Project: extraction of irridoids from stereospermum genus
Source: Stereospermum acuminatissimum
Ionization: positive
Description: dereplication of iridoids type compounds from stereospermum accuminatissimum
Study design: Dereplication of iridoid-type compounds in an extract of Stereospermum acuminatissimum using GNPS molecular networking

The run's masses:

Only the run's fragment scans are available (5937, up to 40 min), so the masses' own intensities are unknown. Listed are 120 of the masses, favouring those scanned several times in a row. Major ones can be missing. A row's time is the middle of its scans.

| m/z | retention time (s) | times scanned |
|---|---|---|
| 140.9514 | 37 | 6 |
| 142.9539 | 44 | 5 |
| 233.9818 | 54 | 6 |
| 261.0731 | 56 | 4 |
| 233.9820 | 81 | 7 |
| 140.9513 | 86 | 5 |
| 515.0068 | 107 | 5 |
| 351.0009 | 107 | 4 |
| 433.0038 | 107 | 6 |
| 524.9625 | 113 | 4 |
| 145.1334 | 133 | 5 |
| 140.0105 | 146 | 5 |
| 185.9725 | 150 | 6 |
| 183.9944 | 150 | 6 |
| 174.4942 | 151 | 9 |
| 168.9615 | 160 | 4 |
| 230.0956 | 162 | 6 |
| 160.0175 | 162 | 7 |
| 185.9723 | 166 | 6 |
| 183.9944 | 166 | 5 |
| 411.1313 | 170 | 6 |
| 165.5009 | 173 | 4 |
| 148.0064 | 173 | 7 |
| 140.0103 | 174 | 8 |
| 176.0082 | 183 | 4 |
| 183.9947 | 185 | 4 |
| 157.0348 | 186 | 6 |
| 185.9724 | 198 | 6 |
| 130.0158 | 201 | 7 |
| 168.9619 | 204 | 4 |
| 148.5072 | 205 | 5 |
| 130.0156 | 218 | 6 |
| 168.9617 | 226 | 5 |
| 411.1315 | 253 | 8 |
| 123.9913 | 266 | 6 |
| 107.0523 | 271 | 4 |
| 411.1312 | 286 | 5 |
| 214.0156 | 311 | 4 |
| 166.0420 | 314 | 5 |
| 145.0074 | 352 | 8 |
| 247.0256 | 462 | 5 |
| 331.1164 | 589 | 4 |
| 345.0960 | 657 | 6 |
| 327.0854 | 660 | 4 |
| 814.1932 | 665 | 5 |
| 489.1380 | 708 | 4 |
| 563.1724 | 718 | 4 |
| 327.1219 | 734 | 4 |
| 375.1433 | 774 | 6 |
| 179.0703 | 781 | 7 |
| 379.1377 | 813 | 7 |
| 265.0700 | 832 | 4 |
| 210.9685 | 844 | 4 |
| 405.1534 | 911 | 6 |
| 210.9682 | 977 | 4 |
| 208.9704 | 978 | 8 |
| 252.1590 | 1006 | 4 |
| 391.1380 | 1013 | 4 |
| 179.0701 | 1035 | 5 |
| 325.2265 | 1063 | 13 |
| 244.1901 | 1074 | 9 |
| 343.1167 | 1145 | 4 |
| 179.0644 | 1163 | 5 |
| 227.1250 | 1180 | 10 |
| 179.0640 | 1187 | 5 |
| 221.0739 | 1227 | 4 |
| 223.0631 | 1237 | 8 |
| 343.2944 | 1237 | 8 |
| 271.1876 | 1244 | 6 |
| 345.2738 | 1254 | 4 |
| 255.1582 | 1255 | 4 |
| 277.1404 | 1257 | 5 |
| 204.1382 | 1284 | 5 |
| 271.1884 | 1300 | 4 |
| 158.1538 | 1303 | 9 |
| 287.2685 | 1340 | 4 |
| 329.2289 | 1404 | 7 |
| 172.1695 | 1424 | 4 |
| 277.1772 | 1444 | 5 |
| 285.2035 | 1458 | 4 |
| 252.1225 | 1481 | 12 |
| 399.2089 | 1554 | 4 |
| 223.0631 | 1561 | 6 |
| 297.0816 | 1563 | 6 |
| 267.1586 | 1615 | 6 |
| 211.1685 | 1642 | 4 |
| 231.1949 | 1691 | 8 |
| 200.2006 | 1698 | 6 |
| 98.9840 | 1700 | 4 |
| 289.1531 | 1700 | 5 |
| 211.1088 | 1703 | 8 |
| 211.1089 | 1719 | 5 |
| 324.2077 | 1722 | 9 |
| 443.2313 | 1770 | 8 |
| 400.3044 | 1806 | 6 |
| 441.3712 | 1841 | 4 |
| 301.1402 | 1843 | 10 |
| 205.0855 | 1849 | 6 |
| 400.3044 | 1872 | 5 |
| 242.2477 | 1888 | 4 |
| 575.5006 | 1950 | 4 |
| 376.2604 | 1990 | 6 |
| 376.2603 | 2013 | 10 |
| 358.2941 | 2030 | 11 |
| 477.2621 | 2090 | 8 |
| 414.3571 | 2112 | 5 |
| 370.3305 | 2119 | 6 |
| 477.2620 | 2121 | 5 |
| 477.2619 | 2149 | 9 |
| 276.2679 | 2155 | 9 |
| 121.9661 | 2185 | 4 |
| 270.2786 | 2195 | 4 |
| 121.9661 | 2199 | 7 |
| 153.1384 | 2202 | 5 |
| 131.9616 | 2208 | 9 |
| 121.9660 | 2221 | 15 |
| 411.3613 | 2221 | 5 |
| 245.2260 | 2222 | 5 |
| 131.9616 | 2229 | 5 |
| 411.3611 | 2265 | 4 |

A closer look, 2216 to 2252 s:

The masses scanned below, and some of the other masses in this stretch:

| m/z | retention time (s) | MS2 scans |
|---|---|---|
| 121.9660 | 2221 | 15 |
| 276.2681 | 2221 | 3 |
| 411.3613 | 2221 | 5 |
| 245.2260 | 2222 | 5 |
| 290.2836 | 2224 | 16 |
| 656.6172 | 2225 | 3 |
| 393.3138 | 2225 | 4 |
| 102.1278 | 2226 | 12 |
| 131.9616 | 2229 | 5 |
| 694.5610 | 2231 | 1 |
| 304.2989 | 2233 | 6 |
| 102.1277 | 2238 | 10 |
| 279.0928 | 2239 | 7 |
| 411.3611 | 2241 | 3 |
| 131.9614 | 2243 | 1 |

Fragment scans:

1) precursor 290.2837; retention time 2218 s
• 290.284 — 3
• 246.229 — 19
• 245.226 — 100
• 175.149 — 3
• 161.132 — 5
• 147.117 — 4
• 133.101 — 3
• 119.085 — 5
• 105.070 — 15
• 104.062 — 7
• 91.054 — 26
The ion is C20H36N+. (p = 1.00).
Annotated peaks:
  m/z 290.284 precursor
  m/z 245.226 C18H29+ (loss of C2H7N)
  m/z 161.132 C12H17+ (loss of C8H19N)
  m/z 147.117 C11H15+ (loss of C9H21N)
  m/z 119.085 C9H11+ (loss of C11H25N)
  m/z 105.070 C8H9+ (loss of C12H27N)
  m/z 91.054 C7H7+ (loss of C13H29N)

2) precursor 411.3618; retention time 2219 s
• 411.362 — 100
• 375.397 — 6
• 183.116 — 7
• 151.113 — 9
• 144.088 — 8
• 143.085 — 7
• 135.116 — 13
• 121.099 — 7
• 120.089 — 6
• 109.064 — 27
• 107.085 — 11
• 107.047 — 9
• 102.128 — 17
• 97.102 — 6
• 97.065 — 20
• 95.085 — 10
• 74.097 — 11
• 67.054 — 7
Best ion formula, uncertain: C29H47O+. This scan alone may not settle the call.

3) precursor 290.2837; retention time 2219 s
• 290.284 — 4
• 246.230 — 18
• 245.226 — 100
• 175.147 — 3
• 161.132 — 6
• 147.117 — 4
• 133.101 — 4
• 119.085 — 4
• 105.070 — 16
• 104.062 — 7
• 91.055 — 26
The ion is C20H36N+. (p = 1.00).
Annotated peaks:
  m/z 290.284 precursor
  m/z 245.226 C18H29+ (loss of C2H7N)
  m/z 161.132 C12H17+ (loss of C8H19N)
  m/z 133.101 C10H13+ (loss of C10H23N)
  m/z 105.070 C8H9+ (loss of C12H27N)
  m/z 91.055 C7H7+ (loss of C13H29N)

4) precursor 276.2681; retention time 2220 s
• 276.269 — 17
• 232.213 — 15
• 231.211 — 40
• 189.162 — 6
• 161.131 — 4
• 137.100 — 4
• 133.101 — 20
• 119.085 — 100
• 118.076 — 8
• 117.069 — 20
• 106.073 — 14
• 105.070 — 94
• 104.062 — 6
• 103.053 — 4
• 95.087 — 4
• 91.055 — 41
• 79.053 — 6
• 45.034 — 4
The ion is C19H34N+. (p = 1.00).
Annotated peaks:
  m/z 276.269 precursor
  m/z 231.211 C17H27+ (loss of C2H7N)
  m/z 133.101 C10H13+ (loss of C9H21N)
  m/z 119.085 C9H11+ (loss of C10H23N)
  m/z 117.069 C9H9+
  m/z 105.070 C8H9+ (loss of C11H25N)
  m/z 91.055 C7H7+ (loss of C12H27N)

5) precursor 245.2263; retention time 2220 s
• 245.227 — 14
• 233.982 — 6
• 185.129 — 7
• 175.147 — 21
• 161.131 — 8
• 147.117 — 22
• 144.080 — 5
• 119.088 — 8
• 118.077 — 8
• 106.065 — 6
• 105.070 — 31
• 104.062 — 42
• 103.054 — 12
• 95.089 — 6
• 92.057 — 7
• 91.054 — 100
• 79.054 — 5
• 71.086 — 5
The ion is C18H29+. (p = 0.98).
Annotated peaks:
  m/z 245.227 precursor
  m/z 175.147 C13H19+ (loss of C5H10)
  m/z 147.117 C11H15+ (loss of C7H14)
  m/z 105.070 C8H9+ (loss of C10H20)
  m/z 104.062 C8H8+•
  m/z 103.054 C8H7+ (loss of C10H22)
  m/z 91.054 C7H7+ (loss of C11H22)
  m/z 79.054 C6H7+ (loss of C12H22)
  m/z 71.086 C5H11+ (loss of C13H18)

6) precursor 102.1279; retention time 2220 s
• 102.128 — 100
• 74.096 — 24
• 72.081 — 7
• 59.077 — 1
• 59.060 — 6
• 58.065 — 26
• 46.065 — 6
C6H16N+; most likely C6H15N as [M+H]+. No structure assigned. (p = 0.90). Likely class: Organonitrogen compounds.
Chance of each structure for C6H15N [M+H]+:
  Triethylamine, CCN(CC)CC 55%
  not listed 45%
Annotated peaks:
  m/z 102.128 precursor
  m/z 74.096 C4H12N+ (loss of C2H4)
  m/z 72.081 C4H10N+ (loss of C2H6)
  m/z 58.065 C3H8N+ (loss of C3H8)
  m/z 46.065 C2H8N+ (loss of C4H8)

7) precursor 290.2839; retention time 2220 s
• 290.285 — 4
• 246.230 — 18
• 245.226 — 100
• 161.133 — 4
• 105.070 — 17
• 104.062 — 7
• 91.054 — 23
The ion is C20H36N+. (p = 1.00).
Annotated peaks:
  m/z 290.285 precursor
  m/z 245.226 C18H29+ (loss of C2H7N)
  m/z 105.070 C8H9+ (loss of C12H27N)
  m/z 91.054 C7H7+ (loss of C13H29N)

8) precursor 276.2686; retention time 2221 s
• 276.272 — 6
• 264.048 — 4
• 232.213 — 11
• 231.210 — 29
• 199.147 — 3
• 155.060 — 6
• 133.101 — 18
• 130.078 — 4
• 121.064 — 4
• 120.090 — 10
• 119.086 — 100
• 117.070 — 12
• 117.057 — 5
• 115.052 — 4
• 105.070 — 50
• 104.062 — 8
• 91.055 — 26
The ion is C19H34N+. (p = 1.00).
Annotated peaks:
  m/z 276.272 precursor
  m/z 231.210 C17H27+ (loss of C2H7N)
  m/z 133.101 C10H13+ (loss of C9H21N)
  m/z 119.086 C9H11+ (loss of C10H23N)
  m/z 117.070 C9H9+
  m/z 105.070 C8H9+ (loss of C11H25N)
  m/z 91.055 C7H7+ (loss of C12H27N)

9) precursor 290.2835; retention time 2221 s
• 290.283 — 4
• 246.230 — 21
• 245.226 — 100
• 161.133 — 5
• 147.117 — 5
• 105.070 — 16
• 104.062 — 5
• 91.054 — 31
The ion is C20H36N+. (p = 1.00).
Annotated peaks:
  m/z 290.283 precursor
  m/z 245.226 C18H29+ (loss of C2H7N)
  m/z 161.133 C12H17+ (loss of C8H19N)
  m/z 147.117 C11H15+ (loss of C9H21N)
  m/z 105.070 C8H9+ (loss of C12H27N)
  m/z 91.054 C7H7+ (loss of C13H29N)

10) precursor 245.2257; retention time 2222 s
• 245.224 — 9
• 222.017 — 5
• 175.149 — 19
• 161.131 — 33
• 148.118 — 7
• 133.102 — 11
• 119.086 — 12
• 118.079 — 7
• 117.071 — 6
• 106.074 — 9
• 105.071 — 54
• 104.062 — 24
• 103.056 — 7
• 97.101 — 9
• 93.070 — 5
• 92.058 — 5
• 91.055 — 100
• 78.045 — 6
The ion is C18H29+. (p = 0.98).
Annotated peaks:
  m/z 245.224 precursor
  m/z 175.149 C13H19+ (loss of C5H10)
  m/z 119.086 C9H11+ (loss of C9H18)
  m/z 117.071 C9H9+ (loss of C9H20)
  m/z 105.071 C8H9+ (loss of C10H20)
  m/z 104.062 C8H8+•
  m/z 97.101 C7H13+ (loss of C11H16)
  m/z 93.070 C7H9+ (loss of C11H20)
  m/z 91.055 C7H7+ (loss of C11H22)

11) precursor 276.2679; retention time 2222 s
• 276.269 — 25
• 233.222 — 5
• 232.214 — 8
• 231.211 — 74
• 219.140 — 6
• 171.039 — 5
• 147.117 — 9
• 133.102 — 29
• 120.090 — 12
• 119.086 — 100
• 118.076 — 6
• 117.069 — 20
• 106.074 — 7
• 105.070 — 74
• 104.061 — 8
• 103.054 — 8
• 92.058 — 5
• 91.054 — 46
The ion is C19H34N+. (p = 1.00).
Annotated peaks:
  m/z 276.269 precursor
  m/z 231.211 C17H27+ (loss of C2H7N)
  m/z 147.117 C11H15+ (loss of C8H19N)
  m/z 133.102 C10H13+ (loss of C9H21N)
  m/z 119.086 C9H11+ (loss of C10H23N)
  m/z 117.069 C9H9+
  m/z 105.070 C8H9+ (loss of C11H25N)
  m/z 103.054 C8H7+
  m/z 91.054 C7H7+ (loss of C12H27N)

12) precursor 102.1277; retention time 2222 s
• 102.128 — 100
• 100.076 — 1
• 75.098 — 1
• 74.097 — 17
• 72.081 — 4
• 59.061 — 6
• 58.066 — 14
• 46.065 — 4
C6H16N+; most likely C6H15N as [M+H]+. No structure assigned. (p = 0.90). Likely class: Organonitrogen compounds.
Chance of each structure for C6H15N [M+H]+:
  Triethylamine, CCN(CC)CC 55%
  not listed 45%
Annotated peaks:
  m/z 102.128 precursor
  m/z 74.097 C4H12N+ (loss of C2H4)
  m/z 72.081 C4H10N+ (loss of C2H6)
  m/z 58.066 C3H8N+ (loss of C3H8)
  m/z 46.065 C2H8N+ (loss of C4H8)

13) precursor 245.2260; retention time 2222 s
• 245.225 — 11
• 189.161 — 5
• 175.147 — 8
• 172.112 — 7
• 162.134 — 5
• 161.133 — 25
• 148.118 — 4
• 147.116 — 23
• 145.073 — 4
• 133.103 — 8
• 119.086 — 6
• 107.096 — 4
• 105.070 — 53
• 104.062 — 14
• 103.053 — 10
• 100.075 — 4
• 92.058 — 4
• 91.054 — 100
The ion is C18H29+. May be an in-source fragment. (p = 0.96).
Annotated peaks:
  m/z 245.225 precursor
  m/z 161.133 C12H17+ (loss of C6H12)
  m/z 147.116 C11H15+ (loss of C7H14)
  m/z 119.086 C9H11+ (loss of C9H18)
  m/z 105.070 C8H9+ (loss of C10H20)
  m/z 104.062 C8H8+•
  m/z 103.053 C8H7+ (loss of C10H22)
  m/z 91.054 C7H7+ (loss of C11H22)

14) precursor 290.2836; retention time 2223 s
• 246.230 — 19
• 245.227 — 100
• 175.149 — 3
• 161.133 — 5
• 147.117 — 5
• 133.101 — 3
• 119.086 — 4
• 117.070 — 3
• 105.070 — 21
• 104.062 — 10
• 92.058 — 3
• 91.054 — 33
The ion is C20H36N+. (p = 1.00).
Annotated peaks:
  m/z 245.227 C18H29+ (loss of C2H7N)
  m/z 161.133 C12H17+ (loss of C8H19N)
  m/z 147.117 C11H15+ (loss of C9H21N)
  m/z 119.086 C9H11+ (loss of C11H25N)
  m/z 105.070 C8H9+ (loss of C12H27N)
  m/z 104.062 C8H8+•
  m/z 91.054 C7H7+ (loss of C13H29N)

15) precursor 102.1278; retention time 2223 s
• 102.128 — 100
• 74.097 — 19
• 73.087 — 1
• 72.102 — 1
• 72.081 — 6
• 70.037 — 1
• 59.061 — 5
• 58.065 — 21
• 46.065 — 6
C6H16N+; most likely C6H15N as [M+H]+. No structure assigned. (p = 0.90). Likely class: Organonitrogen compounds.
Chance of each structure for C6H15N [M+H]+:
  Triethylamine, CCN(CC)CC 55%
  not listed 45%
Annotated peaks:
  m/z 102.128 precursor
  m/z 74.097 C4H12N+ (loss of C2H4)
  m/z 72.081 C4H10N+ (loss of C2H6)
  m/z 58.065 C3H8N+ (loss of C3H8)
  m/z 46.065 C2H8N+ (loss of C4H8)

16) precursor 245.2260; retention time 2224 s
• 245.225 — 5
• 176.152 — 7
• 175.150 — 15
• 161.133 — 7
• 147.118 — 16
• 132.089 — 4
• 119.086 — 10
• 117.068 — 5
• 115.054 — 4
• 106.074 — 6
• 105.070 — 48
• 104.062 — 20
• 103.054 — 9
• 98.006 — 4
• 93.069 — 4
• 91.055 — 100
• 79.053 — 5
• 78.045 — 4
The ion is C18H29+. (p = 0.98).
Annotated peaks:
  m/z 245.225 precursor
  m/z 161.133 C12H17+ (loss of C6H12)
  m/z 147.118 C11H15+ (loss of C7H14)
  m/z 119.086 C9H11+ (loss of C9H18)
  m/z 105.070 C8H9+ (loss of C10H20)
  m/z 104.062 C8H8+•
  m/z 103.054 C8H7+ (loss of C10H22)
  m/z 91.055 C7H7+ (loss of C11H22)

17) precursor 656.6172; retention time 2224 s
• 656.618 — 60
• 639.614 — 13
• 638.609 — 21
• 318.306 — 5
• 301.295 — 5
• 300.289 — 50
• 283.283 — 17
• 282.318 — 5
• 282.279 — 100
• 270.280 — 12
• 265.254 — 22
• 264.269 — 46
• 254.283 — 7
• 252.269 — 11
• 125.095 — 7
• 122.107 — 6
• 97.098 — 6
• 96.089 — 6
C40H82NO5+; most likely C40H81NO5 as [M+H]+. No structure assigned. (p = 0.97). Likely class: Sphingolipids.
Annotated peaks:
  m/z 656.618 precursor
  m/z 638.609 C40H80NO4+ (loss of H2O)
  m/z 300.289 C18H38NO2+
  m/z 282.279 C18H36NO+
  m/z 270.280 C17H36NO+
  m/z 265.254 C18H33O+
  m/z 264.269 C18H34N+
  m/z 254.283 C17H36N+
  m/z 252.269 C17H34N+
  m/z 125.095 C8H13O+

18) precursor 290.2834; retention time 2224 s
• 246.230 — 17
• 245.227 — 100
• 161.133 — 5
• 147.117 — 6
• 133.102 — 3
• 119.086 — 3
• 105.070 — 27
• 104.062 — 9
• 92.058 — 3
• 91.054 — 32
The ion is C20H36N+. (p = 1.00).
Annotated peaks:
  m/z 245.227 C18H29+ (loss of C2H7N)
  m/z 161.133 C12H17+ (loss of C8H19N)
  m/z 147.117 C11H15+ (loss of C9H21N)
  m/z 105.070 C8H9+ (loss of C12H27N)
  m/z 91.054 C7H7+ (loss of C13H29N)

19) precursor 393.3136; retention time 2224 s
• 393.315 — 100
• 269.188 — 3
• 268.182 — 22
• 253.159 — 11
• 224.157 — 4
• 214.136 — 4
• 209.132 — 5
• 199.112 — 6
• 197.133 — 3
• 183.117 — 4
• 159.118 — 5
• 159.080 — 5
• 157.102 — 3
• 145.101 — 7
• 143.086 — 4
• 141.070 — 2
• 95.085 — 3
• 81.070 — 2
Best ion formula, uncertain: C28H41O+. (p = 0.85). Likely class: Steroids and steroid derivatives.
Annotated peaks:
  m/z 393.315 precursor
  m/z 268.182 C19H24O+•
  m/z 253.159 C18H21O+ (loss of C10H20)
  m/z 214.136 C15H18O+•
  m/z 209.132 C16H17+ (loss of C12H24O)
  m/z 199.112 C14H15O+ (loss of C14H26)
  m/z 197.133 C15H17+ (loss of C13H24O)
  m/z 183.117 C14H15+
  m/z 159.080 C11H11O+
  m/z 145.101 C11H13+
  m/z 143.086 C11H11+
  m/z 141.070 C11H9+
  m/z 95.085 C7H11+
  m/z 81.070 C6H9+

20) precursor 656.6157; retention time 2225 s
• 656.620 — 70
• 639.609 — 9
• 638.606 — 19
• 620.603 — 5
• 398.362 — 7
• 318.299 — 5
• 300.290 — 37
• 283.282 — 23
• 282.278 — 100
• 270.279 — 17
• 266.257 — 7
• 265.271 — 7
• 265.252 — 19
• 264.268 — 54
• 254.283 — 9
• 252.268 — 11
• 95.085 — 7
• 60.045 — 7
The ion is C40H82NO5+. (p = 1.00).
Annotated peaks:
  m/z 656.620 precursor
  m/z 638.606 C40H80NO4+ (loss of H2O)
  m/z 398.362 C24H48NO3+
  m/z 300.290 C18H38NO2+
  m/z 270.279 C17H36NO+
  m/z 265.252 C18H33O+
  m/z 264.268 C18H34N+
  m/z 252.268 C17H34N+
  m/z 95.085 C7H11+
  m/z 60.045 C2H6NO+

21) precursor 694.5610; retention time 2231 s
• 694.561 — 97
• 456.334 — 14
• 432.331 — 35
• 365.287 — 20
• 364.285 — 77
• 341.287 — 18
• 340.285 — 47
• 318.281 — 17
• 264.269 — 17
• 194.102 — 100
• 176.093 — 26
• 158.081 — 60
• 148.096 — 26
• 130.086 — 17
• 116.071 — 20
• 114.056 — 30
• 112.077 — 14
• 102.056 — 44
Low-mass fragments fit 158.081 C7H12NO3+, 130.086 C6H12NO2+, 116.071 C5H10NO2+. No formula scored well. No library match.

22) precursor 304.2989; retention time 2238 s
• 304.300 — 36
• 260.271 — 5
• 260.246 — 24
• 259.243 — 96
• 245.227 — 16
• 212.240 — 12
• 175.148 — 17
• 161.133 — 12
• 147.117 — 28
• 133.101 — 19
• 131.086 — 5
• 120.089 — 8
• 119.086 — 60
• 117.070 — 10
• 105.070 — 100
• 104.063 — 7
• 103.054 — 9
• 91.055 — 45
The ion is C21H38N+. (p = 1.00).
Annotated peaks:
  m/z 304.300 precursor
  m/z 245.227 C18H29+ (loss of C3H9N)
  m/z 175.148 C13H19+ (loss of C8H19N)
  m/z 161.133 C12H17+ (loss of C9H21N)
  m/z 147.117 C11H15+ (loss of C10H23N)
  m/z 133.101 C10H13+ (loss of C11H25N)
  m/z 131.086 C10H11+
  m/z 119.086 C9H11+ (loss of C12H27N)
  m/z 117.070 C9H9+
  m/z 105.070 C8H9+ (loss of C13H29N)
  m/z 103.054 C8H7+
  m/z 91.055 C7H7+

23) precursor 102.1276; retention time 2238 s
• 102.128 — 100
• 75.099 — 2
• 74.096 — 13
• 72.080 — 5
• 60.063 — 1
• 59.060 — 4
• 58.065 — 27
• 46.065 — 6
C6H16N+; most likely C6H15N as [M+H]+. No structure assigned. (p = 0.90). Likely class: Organonitrogen compounds.
Chance of each structure for C6H15N [M+H]+:
  Triethylamine, CCN(CC)CC 55%
  not listed 45%
Annotated peaks:
  m/z 102.128 precursor
  m/z 74.096 C4H12N+ (loss of C2H4)
  m/z 72.080 C4H10N+ (loss of C2H6)
  m/z 58.065 C3H8N+ (loss of C3H8)
  m/z 46.065 C2H8N+ (loss of C4H8)

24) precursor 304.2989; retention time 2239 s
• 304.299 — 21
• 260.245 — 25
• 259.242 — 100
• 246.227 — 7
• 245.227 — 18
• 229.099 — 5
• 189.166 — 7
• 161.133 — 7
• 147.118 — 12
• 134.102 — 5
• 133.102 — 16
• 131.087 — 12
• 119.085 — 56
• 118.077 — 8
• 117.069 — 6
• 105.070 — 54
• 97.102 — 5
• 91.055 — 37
The ion is C21H38N+. (p = 1.00).
Annotated peaks:
  m/z 304.299 precursor
  m/z 259.242 C19H31+ (loss of C2H7N)
  m/z 245.227 C18H29+ (loss of C3H9N)
  m/z 161.133 C12H17+ (loss of C9H21N)
  m/z 147.118 C11H15+ (loss of C10H23N)
  m/z 133.102 C10H13+ (loss of C11H25N)
  m/z 131.087 C10H11+
  m/z 119.085 C9H11+ (loss of C12H27N)
  m/z 117.069 C9H9+
  m/z 105.070 C8H9+ (loss of C13H29N)
  m/z 97.102 C7H13+
  m/z 91.055 C7H7+

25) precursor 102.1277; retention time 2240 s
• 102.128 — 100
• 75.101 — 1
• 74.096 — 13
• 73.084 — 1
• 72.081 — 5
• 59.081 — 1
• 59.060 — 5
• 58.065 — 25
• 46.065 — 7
C6H16N+; most likely C6H15N as [M+H]+. No structure assigned. (p = 0.90). Likely class: Organonitrogen compounds.
Chance of each structure for C6H15N [M+H]+:
  Triethylamine, CCN(CC)CC 55%
  not listed 45%
Annotated peaks:
  m/z 102.128 precursor
  m/z 74.096 C4H12N+ (loss of C2H4)
  m/z 72.081 C4H10N+ (loss of C2H6)
  m/z 58.065 C3H8N+ (loss of C3H8)
  m/z 46.065 C2H8N+ (loss of C4H8)

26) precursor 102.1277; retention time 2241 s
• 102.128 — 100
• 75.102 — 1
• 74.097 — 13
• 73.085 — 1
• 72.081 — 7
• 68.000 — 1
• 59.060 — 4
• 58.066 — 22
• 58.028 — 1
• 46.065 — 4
C6H16N+; most likely C6H15N as [M+H]+. No structure assigned. (p = 0.90). Likely class: Organonitrogen compounds.
Chance of each structure for C6H15N [M+H]+:
  Triethylamine, CCN(CC)CC 55%
  not listed 45%
Annotated peaks:
  m/z 102.128 precursor
  m/z 74.097 C4H12N+ (loss of C2H4)
  m/z 72.081 C4H10N+ (loss of C2H6)
  m/z 58.066 C3H8N+ (loss of C3H8)
  m/z 46.065 C2H8N+ (loss of C4H8)

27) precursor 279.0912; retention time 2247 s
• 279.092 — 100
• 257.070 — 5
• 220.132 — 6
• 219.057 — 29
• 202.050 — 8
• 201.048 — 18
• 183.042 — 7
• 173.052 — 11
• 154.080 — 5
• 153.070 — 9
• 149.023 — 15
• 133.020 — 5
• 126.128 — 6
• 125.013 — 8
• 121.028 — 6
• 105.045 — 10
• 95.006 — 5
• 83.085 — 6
Best ion formula, uncertain: C18H16OP+. This scan alone may not settle the call.

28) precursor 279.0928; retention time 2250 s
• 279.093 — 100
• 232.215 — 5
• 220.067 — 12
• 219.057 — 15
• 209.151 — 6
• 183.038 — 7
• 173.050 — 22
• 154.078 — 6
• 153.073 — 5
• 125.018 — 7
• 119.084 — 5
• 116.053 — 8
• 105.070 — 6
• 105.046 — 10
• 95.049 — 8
The ion is C18H16OP+.

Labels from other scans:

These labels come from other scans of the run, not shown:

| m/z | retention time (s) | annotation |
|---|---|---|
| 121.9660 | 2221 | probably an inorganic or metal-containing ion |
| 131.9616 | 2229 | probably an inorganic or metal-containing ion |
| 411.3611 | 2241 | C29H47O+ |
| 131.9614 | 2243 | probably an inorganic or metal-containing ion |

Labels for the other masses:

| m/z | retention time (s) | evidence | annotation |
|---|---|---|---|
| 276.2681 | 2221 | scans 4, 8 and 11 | C19H34N+ |
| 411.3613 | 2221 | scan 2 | tentatively C29H47O+ |
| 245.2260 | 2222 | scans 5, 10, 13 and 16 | C18H29+ |
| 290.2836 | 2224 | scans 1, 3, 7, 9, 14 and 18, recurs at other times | C20H36N+ (perhaps background, or a peak's tail) |
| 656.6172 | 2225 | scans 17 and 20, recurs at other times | probably C40H81NO5 [M+H]+ (perhaps background, or a peak's tail) |
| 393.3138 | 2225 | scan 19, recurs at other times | tentatively C28H41O+ (perhaps background, or a peak's tail) |
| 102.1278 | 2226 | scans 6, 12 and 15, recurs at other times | probably C6H15N [M+H]+ (perhaps background, or a peak's tail) |
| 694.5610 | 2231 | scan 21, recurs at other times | unlabelled (perhaps background, or a peak's tail) |
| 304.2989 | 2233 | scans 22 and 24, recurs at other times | C21H38N+ (perhaps background, or a peak's tail) |
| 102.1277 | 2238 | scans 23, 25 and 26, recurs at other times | probably C6H15N [M+H]+ (perhaps background, or a peak's tail) |
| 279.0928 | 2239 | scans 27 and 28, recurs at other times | tentatively C18H16OP+ (perhaps background, or a peak's tail) |